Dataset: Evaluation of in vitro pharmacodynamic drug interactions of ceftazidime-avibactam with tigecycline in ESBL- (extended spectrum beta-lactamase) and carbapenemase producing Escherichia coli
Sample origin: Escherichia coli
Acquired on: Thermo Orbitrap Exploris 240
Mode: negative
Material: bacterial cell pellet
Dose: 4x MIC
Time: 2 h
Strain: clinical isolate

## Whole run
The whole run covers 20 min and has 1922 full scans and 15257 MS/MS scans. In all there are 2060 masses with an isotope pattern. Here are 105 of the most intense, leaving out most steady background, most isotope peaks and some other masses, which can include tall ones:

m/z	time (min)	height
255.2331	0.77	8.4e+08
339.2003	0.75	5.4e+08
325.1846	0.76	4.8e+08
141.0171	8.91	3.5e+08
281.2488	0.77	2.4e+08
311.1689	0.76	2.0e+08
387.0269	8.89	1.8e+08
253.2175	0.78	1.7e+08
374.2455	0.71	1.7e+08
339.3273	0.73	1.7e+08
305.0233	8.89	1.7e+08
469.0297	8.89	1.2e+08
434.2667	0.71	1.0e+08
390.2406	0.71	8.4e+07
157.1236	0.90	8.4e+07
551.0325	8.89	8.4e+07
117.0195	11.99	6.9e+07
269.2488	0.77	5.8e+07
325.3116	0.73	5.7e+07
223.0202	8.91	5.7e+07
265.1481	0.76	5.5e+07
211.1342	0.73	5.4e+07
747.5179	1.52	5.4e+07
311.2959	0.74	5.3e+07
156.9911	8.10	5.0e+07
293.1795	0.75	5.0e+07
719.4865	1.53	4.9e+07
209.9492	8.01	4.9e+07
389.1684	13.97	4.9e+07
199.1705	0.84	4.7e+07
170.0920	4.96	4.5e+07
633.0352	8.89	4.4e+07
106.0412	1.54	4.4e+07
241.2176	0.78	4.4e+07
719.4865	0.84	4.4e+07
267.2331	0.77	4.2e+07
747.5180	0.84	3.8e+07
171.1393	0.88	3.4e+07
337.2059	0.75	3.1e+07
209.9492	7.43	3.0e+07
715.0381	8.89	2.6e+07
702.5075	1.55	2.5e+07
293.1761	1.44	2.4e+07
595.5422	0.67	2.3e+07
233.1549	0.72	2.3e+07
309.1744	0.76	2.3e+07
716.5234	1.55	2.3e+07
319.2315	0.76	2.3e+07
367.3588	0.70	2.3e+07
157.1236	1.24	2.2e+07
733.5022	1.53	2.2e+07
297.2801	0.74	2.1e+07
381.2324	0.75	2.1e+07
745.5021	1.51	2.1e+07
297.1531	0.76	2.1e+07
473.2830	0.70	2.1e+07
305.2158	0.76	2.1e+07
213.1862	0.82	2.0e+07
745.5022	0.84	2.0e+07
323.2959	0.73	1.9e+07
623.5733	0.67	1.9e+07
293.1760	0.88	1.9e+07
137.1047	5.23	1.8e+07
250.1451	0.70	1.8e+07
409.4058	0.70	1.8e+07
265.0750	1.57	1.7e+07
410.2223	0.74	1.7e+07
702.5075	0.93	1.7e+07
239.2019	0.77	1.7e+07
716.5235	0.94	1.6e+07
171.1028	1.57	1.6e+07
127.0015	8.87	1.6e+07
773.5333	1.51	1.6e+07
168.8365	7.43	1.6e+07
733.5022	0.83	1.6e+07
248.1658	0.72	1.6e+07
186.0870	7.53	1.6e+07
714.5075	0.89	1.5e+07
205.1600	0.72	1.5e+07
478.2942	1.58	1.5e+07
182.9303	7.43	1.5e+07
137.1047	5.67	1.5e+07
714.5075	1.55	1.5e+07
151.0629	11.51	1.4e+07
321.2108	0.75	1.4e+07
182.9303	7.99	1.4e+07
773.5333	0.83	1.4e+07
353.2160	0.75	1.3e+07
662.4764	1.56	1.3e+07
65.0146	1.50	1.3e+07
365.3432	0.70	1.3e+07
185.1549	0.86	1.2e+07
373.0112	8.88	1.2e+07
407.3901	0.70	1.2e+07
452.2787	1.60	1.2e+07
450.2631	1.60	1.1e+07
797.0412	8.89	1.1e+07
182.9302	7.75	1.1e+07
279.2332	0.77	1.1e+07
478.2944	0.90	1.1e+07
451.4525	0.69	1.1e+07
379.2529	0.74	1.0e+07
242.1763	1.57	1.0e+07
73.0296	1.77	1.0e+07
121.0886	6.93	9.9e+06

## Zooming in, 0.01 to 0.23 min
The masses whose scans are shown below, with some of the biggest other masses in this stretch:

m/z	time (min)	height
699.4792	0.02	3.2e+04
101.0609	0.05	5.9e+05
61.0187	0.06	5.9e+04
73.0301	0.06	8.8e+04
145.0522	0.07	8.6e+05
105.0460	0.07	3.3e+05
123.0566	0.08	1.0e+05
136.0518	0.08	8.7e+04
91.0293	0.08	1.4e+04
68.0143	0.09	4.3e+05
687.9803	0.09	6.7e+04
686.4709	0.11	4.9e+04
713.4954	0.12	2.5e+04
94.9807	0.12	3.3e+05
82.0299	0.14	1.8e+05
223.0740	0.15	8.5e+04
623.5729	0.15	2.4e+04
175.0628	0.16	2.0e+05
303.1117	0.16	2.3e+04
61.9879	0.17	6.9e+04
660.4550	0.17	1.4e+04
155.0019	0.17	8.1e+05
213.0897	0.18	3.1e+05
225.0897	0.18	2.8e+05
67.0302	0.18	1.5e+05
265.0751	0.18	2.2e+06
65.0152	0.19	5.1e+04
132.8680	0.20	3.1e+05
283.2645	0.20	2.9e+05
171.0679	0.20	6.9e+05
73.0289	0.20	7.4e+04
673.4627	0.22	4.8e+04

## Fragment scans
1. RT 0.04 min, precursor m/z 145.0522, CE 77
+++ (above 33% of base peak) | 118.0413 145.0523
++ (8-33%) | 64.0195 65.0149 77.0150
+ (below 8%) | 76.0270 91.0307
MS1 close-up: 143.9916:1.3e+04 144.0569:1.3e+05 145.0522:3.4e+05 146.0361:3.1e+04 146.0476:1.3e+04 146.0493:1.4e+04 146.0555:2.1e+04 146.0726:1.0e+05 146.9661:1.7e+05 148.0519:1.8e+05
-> C7H5N4-; most likely C7H6N4 as [M-H]-. No structure assigned. A better scan would help confirm this. Estimated probability 0.84.
Fragment ions: 145.0523 = precursor | 118.0413 = C6H4N3- loss of HCN | 91.0307 = C5H3N2- loss of C2H2N2 | 77.0150 = C4HN2- loss of C3H4N2 | 65.0149 = C3HN2- loss of C4H4N2 | 64.0195 = C4H2N- loss of C3H3N3

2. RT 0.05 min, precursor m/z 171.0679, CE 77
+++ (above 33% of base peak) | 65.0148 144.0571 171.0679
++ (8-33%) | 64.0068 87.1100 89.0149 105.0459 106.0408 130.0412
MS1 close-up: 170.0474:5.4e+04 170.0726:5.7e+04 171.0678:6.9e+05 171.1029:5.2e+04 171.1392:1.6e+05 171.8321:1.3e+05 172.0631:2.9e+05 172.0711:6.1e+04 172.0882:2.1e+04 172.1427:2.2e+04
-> Ion formula C9H7N4-; adduct and structure open. A better scan would help confirm this. Estimated probability 0.96.
Fragment ions: 171.0679 = precursor | 144.0571 = C8H6N3- loss of HCN | 130.0412 = C7H4N3- loss of C2H3N | 106.0408 = C5H4N3- loss of C4H3N | 105.0459 = C6H5N2- loss of C3H2N2 | 65.0148 = C3HN2- | 64.0068 = C3N2-•

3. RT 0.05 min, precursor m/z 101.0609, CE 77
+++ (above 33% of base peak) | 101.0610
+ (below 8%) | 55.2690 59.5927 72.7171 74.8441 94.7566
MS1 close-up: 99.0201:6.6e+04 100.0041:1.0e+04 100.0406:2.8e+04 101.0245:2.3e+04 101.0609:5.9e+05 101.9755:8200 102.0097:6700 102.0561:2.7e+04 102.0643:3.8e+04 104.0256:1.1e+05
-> Ion formula C5H9O2-; adduct and structure open. A better scan would help confirm this.

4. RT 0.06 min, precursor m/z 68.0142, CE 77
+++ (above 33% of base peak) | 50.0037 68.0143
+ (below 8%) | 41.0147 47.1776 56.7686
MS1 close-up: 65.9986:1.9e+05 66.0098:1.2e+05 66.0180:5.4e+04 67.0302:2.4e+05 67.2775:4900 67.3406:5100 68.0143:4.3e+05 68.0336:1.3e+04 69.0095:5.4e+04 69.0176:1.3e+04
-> C3H2NO-; most likely C3H3NO as [M-H]-. No structure assigned. Estimated probability 0.97.
Fragment ions: 68.0143 = precursor | 50.0037 = C3N- loss of H2O

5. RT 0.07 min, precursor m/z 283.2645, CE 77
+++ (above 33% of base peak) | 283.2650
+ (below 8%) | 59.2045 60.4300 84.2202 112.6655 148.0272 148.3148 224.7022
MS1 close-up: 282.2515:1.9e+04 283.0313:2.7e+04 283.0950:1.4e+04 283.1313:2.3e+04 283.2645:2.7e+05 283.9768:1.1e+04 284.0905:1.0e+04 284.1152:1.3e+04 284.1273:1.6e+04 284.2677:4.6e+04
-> Ion formula C18H35O2-; adduct and structure open. A better scan would help confirm this.

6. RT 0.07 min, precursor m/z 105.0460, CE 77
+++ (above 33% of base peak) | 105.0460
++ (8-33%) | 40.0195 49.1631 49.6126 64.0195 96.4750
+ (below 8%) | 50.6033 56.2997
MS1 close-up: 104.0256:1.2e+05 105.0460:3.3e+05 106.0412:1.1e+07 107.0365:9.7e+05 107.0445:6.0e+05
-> Ion formula C6H5N2-; adduct and structure open.

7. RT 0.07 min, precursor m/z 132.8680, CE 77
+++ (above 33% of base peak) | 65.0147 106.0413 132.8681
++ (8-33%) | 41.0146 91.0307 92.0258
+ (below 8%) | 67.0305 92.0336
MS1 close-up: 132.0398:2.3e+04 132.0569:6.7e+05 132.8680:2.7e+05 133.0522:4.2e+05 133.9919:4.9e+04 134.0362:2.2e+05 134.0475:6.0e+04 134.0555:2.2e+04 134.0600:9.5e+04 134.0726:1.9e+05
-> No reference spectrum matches. No confident formula. The spectrum may be mixed.

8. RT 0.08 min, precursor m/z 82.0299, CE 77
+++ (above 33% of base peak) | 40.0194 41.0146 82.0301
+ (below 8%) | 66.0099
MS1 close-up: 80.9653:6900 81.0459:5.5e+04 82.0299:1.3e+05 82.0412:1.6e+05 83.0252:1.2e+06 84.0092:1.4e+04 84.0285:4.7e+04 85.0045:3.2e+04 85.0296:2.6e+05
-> Ion formula C4H4NO-; adduct and structure open. Possibly formed in the source. The spectrum may be mixed.

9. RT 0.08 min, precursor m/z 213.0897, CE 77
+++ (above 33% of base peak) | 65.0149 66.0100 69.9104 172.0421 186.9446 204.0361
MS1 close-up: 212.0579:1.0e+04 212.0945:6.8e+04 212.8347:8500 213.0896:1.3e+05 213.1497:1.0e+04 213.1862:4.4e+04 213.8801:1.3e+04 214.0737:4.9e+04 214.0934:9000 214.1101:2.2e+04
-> Ion formula C10H9N6-; adduct and structure open. A better scan would help confirm this.

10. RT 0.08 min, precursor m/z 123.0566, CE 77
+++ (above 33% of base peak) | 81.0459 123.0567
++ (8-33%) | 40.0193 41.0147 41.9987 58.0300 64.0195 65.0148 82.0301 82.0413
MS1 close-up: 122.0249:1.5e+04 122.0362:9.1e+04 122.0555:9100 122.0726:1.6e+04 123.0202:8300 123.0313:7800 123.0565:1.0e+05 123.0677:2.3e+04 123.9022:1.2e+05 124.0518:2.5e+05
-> C6H7N2O-; most likely C6H8N2O as [M-H]-. No structure assigned. Estimated probability 0.98.
Fragment ions: 123.0567 = precursor | 82.0301 = C4H4NO- loss of C2H3N | 81.0459 = C4H5N2- loss of C2H2O | 65.0148 = C3HN2- loss of C3H6O | 64.0195 = C4H2N- loss of C2H5NO | 58.0300 = C2H4NO- loss of C4H3N | 41.9987 = CNO- loss of C5H7N | 40.0193 = C2H2N- loss of C4H5NO
Structure candidates for C6H8N2O [M-H]-, most likely first: 2-methyl-4-methylidene-1H-pyrimidin-6-one, C=C1CC(=O)NC(C)=N1 17% | N-[(E)-1-cyanoprop-1-en-2-yl]acetamide, CC(=O)NC(C)=CC#N 17% | N-(2H-pyrrol-5-yl)acetamide, CC(=O)NC1=NCC=C1 17% | none of these 49%

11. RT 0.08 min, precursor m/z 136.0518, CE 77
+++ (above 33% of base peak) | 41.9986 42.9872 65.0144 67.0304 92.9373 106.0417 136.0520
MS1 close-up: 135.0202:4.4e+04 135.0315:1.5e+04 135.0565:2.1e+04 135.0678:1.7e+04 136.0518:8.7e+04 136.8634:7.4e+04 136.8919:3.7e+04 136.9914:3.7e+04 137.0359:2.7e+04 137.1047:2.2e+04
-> C6H6N3O-; most likely C6H7N3O as [M-H]-. No structure assigned. Estimated probability 0.91.
Fragment ions: 136.0520 = precursor | 106.0417 = C5H4N3- loss of CH2O | 67.0304 = C3H3N2- loss of C3H3NO | 65.0144 = C3HN2- loss of C3H5NO | 41.9986 = CNO- loss of C5H6N2
Structure candidates for C6H7N3O [M-H]-, most likely first: 5-(hydroxymethyl)-1-methylpyrazole-4-carbonitrile, Cn1ncc(C#N)c1CO 12% | 1,5-dihydroimidazo[1,5-c][1,3,5]oxadiazepine, C1=COCn2cncc2N1 5% | none of these 83%

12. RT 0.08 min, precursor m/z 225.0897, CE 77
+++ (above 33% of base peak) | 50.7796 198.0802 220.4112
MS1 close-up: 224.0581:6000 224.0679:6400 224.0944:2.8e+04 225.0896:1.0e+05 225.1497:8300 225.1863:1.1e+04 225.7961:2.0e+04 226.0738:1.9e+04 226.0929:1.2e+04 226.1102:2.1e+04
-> Tentative composition C11H9N6-. A better scan would help confirm this.

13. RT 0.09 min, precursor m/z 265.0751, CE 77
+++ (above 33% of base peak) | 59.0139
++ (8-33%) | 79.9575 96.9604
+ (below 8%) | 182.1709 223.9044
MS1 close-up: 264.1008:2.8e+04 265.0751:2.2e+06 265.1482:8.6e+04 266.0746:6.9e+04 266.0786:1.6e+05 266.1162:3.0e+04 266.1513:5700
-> Tentative composition C10H17O6S-. A better scan would help confirm this. Estimated probability 0.87.
Fragment ions: 96.9604 = HO4S- | 59.0139 = C2H3O2-

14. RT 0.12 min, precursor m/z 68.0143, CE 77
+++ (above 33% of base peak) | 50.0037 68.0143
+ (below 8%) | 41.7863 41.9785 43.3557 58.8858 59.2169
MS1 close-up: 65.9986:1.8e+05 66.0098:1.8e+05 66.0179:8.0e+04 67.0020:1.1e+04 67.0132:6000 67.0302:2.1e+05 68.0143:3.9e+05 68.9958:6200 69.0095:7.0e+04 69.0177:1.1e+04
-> C3H2NO-; most likely C3H3NO as [M-H]-. No structure assigned. A better scan would help confirm this. Estimated probability 0.84.
Fragment ions: 68.0143 = precursor | 50.0037 = C3N- loss of H2O

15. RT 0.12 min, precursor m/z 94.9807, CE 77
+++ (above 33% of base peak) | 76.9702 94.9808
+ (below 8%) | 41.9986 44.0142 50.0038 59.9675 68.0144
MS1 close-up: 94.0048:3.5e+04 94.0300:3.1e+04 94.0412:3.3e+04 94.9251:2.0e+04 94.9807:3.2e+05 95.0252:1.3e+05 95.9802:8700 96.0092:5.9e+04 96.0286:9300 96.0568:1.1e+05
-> Ion formula CH3O3S-; adduct and structure open. A better scan would help confirm this. Estimated probability 0.90.
Fragment ions: 94.9808 = precursor | 76.9702 = CHO2S- loss of H2O
Structure candidates for CH4O3S [M-H]-, most likely first: Methanesulfonic acid, CS(=O)(=O)O 23% | C=S(=O)(O)O 3% | none of these 74%

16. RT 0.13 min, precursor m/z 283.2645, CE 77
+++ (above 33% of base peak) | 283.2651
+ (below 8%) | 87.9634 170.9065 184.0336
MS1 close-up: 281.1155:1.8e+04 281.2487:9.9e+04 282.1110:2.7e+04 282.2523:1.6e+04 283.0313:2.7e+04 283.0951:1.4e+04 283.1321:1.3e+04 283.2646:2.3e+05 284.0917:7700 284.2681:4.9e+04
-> Ion formula C18H35O2-; adduct and structure open.

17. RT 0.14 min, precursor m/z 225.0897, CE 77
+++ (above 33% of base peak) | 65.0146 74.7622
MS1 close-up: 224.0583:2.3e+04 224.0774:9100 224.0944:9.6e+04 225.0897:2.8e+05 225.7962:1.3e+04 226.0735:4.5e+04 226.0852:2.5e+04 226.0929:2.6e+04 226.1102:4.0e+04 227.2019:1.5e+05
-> C11H9N6-; most likely C11H10N6 as [M-H]-. No structure assigned. A better scan would help confirm this. Estimated probability 0.86.
Fragment ions: 65.0146 = C3HN2-

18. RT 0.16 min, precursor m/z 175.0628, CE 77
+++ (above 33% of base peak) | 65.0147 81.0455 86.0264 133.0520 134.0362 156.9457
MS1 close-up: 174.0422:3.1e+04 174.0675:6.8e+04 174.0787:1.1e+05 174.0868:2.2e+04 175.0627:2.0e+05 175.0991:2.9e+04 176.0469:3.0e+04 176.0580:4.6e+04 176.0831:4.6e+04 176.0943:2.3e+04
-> Tentative composition C8H7N4O-. Estimated probability 0.74.
Fragment ions: 134.0362 = C6H4N3O- loss of C2H3N | 133.0520 = C6H5N4- loss of C2H2O | 81.0455 = C4H5N2- loss of C4H2N2O | 65.0147 = C3HN2-

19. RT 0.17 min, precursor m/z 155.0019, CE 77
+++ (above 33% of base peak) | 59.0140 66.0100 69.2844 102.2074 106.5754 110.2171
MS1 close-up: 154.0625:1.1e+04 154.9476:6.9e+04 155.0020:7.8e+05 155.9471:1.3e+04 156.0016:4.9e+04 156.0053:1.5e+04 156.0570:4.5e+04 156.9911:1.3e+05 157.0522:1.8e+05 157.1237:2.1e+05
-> Tentative composition C3H7O5S-. A better scan would help confirm this.

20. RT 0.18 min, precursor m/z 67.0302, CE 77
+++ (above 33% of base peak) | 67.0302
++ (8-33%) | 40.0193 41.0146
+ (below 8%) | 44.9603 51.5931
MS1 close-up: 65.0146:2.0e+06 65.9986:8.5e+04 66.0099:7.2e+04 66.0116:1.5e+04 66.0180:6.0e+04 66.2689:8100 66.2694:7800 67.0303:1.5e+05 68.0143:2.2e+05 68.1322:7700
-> Ion formula C3H3N2-; adduct and structure open. Estimated probability 1.00.
Fragment ions: 67.0302 = precursor | 40.0193 = C2H2N- loss of HCN

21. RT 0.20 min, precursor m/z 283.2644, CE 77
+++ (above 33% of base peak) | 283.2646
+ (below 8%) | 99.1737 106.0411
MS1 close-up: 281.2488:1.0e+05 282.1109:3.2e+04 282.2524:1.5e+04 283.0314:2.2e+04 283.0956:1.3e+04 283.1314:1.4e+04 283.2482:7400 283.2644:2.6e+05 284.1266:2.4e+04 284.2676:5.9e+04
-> Ion formula C18H35O2-; adduct and structure open. A better scan would help confirm this.

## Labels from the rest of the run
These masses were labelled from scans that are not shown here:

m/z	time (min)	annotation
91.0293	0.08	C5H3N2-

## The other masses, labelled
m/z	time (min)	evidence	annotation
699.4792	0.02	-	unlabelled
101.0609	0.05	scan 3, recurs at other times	probably C5H9O2- (perhaps background, or a peak's tail)
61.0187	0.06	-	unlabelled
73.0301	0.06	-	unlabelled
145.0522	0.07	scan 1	probably C7H6N4 [M-H]-
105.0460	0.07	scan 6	probably C6H5N2-
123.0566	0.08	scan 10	probably C6H8N2O [M-H]-
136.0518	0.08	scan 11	probably C6H7N3O [M-H]-
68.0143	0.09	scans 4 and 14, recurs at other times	probably C3H3NO [M-H]- (perhaps background, or a peak's tail)
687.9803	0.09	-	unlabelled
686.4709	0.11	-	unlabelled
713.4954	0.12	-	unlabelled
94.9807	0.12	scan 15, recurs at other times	probably CH3O3S- (perhaps background, or a peak's tail)
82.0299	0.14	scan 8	probably C4H4NO- (the spectrum may be mixed)
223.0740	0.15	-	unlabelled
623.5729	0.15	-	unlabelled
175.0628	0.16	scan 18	tentatively C8H7N4O-
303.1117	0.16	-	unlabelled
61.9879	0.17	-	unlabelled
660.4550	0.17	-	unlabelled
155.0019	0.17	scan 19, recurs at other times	tentatively C3H7O5S- (perhaps background, or a peak's tail)
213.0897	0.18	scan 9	probably C10H9N6-
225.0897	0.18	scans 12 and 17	probably C11H10N6 [M-H]-
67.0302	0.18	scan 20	C3H3N2-
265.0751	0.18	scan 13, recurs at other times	tentatively C10H17O6S- (perhaps background, or a peak's tail)
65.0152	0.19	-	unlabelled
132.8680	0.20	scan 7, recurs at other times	unlabelled (perhaps background, or a peak's tail)
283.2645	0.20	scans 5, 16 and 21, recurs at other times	probably C18H35O2- (perhaps background, or a peak's tail)
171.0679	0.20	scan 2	probably C9H7N4-
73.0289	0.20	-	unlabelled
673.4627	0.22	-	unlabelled